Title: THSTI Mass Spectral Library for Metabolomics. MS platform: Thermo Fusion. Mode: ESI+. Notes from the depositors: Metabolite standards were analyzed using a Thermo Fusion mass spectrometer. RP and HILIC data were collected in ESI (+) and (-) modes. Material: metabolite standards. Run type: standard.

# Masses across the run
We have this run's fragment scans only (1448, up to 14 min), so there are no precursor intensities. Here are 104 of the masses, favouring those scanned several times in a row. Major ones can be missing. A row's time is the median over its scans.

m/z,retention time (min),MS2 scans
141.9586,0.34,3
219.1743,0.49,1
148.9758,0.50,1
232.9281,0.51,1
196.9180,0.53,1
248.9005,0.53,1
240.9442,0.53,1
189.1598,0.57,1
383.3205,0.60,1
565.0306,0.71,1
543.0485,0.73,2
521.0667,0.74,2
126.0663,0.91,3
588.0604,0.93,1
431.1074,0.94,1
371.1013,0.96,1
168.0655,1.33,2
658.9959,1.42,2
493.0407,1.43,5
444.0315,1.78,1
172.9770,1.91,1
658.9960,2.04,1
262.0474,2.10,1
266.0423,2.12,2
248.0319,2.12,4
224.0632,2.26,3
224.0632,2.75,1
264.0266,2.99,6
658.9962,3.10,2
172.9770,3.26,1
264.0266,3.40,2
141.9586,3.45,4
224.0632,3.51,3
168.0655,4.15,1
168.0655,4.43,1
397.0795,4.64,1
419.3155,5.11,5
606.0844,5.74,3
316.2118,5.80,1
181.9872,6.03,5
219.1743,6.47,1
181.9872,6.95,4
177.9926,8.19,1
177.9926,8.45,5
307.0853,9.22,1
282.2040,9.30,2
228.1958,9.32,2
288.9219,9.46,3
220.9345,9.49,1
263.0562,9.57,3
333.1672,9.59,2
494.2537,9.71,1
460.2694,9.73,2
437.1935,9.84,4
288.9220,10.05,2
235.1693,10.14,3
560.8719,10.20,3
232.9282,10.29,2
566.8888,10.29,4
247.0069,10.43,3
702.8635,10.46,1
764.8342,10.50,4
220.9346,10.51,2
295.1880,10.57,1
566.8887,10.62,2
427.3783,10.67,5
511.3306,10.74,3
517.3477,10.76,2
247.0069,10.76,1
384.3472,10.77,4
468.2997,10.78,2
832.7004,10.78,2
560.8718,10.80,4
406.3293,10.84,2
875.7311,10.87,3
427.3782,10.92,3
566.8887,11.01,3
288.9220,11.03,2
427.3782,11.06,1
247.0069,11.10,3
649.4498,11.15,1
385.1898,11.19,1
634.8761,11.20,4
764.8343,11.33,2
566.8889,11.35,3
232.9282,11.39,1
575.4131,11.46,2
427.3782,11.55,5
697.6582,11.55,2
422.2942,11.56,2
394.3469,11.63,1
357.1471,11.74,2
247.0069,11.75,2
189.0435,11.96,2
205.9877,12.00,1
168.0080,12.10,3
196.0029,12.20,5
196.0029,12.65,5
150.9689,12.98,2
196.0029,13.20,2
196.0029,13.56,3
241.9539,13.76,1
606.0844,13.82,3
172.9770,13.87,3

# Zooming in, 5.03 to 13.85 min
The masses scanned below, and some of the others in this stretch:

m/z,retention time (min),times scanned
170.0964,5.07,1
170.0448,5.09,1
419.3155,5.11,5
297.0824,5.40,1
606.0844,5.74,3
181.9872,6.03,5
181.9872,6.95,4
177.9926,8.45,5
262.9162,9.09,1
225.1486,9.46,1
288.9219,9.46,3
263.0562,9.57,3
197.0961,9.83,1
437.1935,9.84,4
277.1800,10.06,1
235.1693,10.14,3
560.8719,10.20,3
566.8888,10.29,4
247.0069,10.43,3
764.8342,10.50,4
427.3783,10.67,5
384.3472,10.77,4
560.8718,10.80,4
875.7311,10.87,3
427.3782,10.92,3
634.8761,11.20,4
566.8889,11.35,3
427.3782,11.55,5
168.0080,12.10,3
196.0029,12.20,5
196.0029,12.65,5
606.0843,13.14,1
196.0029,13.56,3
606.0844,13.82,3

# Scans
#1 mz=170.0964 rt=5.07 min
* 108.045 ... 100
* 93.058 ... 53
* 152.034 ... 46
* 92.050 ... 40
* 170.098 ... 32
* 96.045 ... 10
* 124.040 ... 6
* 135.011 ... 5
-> Tentative composition C12H12N+.

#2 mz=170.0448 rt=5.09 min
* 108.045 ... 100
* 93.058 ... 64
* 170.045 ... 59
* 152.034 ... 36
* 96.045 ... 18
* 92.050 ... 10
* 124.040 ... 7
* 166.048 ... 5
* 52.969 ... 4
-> Ion C7H8NO4+, likely [M+H]+ of C7H7NO4; structure open.
Annotated peaks: 170.045 = C7H8NO4+ (precursor); 152.034 = C7H6NO3+; 124.040 = C6H6NO2+; 108.045 = C6H6NO+; 96.045 = C5H6NO+; 92.050 = C6H6N+
Ranked candidates for C7H7NO4 [M+H]+: Nc1ccc(OO)c(C(=O)O)c1 (in silico) 0.08; 4-(hydroperoxyamino)benzoic acid, O=C(O)c1ccc(NOO)cc1 0.04; 5-amino-2-hydroxybenzenecarboperoxoic acid, Nc1ccc(O)c(C(=O)OO)c1 0.03; other 0.85

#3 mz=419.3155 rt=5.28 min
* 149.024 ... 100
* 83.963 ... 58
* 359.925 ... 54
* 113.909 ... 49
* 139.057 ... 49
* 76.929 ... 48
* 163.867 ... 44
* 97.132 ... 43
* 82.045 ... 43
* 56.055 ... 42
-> Tentatively Diisononyl phthalate, CC(C)CCCCCCOC(=O)c1ccccc1C(=O)OCCCCCCC(C)C or a related isomer (C26H42O4, [M+H]+). Much of the strong signal is not assigned to this ion.

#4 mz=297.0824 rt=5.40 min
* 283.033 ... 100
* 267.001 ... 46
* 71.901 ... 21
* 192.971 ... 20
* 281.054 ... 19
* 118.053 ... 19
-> Reads as metal adduct ion.

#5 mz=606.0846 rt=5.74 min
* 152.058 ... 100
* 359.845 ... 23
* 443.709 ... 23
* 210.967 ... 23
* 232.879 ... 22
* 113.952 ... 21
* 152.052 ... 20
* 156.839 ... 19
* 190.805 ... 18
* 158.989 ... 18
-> Tentatively Guanosine diphosphate mannose, Nc1nc2c(ncn2C2OC(COP(=O)(O)OP(=O)(O)OC3OC(CO)C(O)C(O)C3O)C(O)C2O)c(=O)[nH]1 or a related isomer (C16H25N5O16P2, [M+H]+).

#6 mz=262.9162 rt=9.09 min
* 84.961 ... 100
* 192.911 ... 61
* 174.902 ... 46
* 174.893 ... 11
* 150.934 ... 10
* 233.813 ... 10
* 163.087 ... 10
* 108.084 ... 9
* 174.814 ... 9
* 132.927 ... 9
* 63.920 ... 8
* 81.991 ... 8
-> Reads as inorganic or metal-containing ion.

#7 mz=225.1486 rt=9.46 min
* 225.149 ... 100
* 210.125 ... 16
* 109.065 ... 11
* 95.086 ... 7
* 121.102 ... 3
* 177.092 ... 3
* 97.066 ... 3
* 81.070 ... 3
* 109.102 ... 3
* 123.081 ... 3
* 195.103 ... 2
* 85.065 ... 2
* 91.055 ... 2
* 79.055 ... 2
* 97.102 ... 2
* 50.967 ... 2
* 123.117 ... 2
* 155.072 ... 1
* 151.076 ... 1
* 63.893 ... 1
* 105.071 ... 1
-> Ion C13H21O3+, likely [M+H]+ of C13H20O3; structure open. Class: Pyrans.
Annotated peaks: 225.149 = C13H21O3+ (precursor); 210.125 = C12H18O3+•; 177.092 = C11H13O2+; 151.076 = C9H11O2+; 123.117 = C9H15+; 123.081 = C8H11O+; 121.102 = C9H13+; 109.102 = C8H13+; 109.065 = C7H9O+; 105.071 = C8H9+; 97.102 = C7H13+; 97.066 = C6H9O+; 95.086 = C7H11+; 91.055 = C7H7+; 85.065 = C5H9O+; 81.070 = C6H9+; 79.055 = C6H7+

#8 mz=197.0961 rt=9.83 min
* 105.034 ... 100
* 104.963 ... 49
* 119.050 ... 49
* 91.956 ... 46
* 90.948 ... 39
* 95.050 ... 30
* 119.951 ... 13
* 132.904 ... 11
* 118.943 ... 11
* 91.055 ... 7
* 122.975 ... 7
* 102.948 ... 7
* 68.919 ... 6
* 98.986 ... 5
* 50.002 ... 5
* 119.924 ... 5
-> Ion C14H13O+, likely [M+H]+ of C14H12O; structure open. Class: Benzene and substituted derivatives.
Annotated peaks: 119.050 = C8H7O+; 105.034 = C7H5O+; 95.050 = C6H7O+; 91.055 = C7H7+
Ranked candidates for C14H12O [M+H]+: 4-Methylbenzophenone, Cc1ccc(C(=O)c2ccccc2)cc1 0.07; (3-methylphenyl)-phenylmethanone, Cc1cccc(C(=O)c2ccccc2)c1 0.03; other 0.90

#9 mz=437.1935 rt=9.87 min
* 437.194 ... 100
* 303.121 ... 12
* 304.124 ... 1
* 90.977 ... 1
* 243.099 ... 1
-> Composition C24H30NaO6+; not identified further.
Annotated peaks: 437.194 = C24H30NaO6+ (precursor); 303.121 = C15H20NaO5+; 243.099 = C13H16NaO3+
Ranked candidates for C24H30O6 [M+Na]+: Dimethyldibenzylidene sorbitol, Cc1ccc(C2OC3COC(c4ccc(C)c(C)c4)OC3C(C(O)CO)O2)cc1C 0.14; CCc1ccc(C2OC3COC(c4ccc(CC)cc4)OC3C(C(O)CO)O2)cc1 0.06; Eplerenone, COC(=O)C1CC2=CC(=O)CCC2(C)C23OC2CC2(C)C(CCC24CCC(=O)O4)C13 0.03; other 0.77

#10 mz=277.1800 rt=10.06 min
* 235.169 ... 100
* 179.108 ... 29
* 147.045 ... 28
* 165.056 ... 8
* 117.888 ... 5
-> Composition C17H25O3+; not identified further.
Annotated peaks: 235.169 = C15H23O2+

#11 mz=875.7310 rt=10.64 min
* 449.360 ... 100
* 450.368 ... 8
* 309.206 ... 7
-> Composition C52H100NaO8+; not identified further.
Annotated peaks: 449.360 = C26H50NaO4+; 309.206 = C18H29O4+

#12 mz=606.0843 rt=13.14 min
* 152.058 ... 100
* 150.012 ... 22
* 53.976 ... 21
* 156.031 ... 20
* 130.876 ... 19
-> Likely Guanosine diphosphate mannose, Nc1nc2c(ncn2C2OC(COP(=O)(O)OP(=O)(O)OC3OC(CO)C(O)C(O)C3O)C(O)C2O)c(=O)[nH]1 or a close isomer (C16H25N5O16P2, [M+H]+). Class: Purine nucleotides.
Ranked candidates for C16H25N5O16P2 [M+H]+: Guanosine diphosphate mannose, Nc1nc2c(ncn2C2OC(COP(=O)(O)OP(=O)(O)OC3OC(CO)C(O)C(O)C3O)C(O)C2O)c(=O)[nH]1 0.48; Nc1nc2c(ncn2C2OC(COP(=O)(OC(CO)C(O)C(O)C(O)C=O)OP(=O)(O)O)C(O)C2O)c(=O)[nH]1 0.06; NC1=NC(=O)C2N=CN(C3OC(COP(=O)(O)OP(=O)(O)OC4OC(CO)C(O)C(O)C4O)C(O)C3O)C2=N1 0.04; Nc1nc2c(ncn2C2OC(C(OP(=O)(O)OP(=O)(O)O)C3OC(CO)C(O)C(O)C3O)C(O)C2O)c(=O)[nH]1 0.04; other 0.38

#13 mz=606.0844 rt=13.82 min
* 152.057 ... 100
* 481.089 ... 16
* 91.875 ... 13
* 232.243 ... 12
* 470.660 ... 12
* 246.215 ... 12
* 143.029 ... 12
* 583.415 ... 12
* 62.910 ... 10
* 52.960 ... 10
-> Tentatively Guanosine diphosphate mannose, Nc1nc2c(ncn2C2OC(COP(=O)(O)OP(=O)(O)OC3OC(CO)C(O)C(O)C3O)C(O)C2O)c(=O)[nH]1 or a related isomer (C16H25N5O16P2, [M+H]+). Class: Purine nucleotides.
Annotated peaks: 481.089 = C15H23N4O10P2+; 152.057 = C5H6N5O+

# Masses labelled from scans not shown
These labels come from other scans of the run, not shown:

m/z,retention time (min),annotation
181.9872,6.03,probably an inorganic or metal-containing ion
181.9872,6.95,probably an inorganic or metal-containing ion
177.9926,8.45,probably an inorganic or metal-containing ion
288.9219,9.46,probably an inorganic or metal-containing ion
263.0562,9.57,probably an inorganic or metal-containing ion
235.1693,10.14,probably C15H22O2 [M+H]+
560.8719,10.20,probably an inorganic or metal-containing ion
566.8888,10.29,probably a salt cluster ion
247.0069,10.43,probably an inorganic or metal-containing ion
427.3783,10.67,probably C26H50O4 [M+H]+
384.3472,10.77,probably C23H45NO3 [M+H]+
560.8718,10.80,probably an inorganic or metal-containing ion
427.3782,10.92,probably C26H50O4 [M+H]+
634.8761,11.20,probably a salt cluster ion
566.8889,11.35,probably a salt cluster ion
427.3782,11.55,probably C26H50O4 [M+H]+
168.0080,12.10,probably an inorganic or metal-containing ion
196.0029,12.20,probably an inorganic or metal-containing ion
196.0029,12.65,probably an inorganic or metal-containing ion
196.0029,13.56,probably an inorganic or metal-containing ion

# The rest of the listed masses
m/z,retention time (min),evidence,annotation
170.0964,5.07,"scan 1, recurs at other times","tentatively C12H12N+ (perhaps background, or a peak's tail)"
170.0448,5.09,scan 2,probably C7H7NO4 [M+H]+
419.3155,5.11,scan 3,"tentatively Diisononyl phthalate or an isomer, C26H42O4 [M+H]+ (the spectrum may be mixed), usually a lab contaminant"
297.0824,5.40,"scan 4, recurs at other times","probably a metal adduct ion (perhaps background, or a peak's tail)"
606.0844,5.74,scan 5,"tentatively Guanosine diphosphate mannose or an isomer, C16H25N5O16P2 [M+H]+"
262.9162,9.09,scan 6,probably an inorganic or metal-containing ion
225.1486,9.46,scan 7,probably C13H20O3 [M+H]+
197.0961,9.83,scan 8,probably C14H12O [M+H]+
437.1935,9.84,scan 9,C24H30NaO6+
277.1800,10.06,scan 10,C17H25O3+
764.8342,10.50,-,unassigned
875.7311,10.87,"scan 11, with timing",probably [2M+Na]+ of the molecule that gives 427.3782 (C26H50O4)
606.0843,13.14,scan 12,"likely Guanosine diphosphate mannose or an isomer, C16H25N5O16P2 [M+H]+"
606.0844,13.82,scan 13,"tentatively Guanosine diphosphate mannose or an isomer, C16H25N5O16P2 [M+H]+"

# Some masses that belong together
- At 10.92 min, 2 masses probably come from one molecule, C26H50O4: 427.3782 [M+H]+ and 875.7311 [2M+Na]+.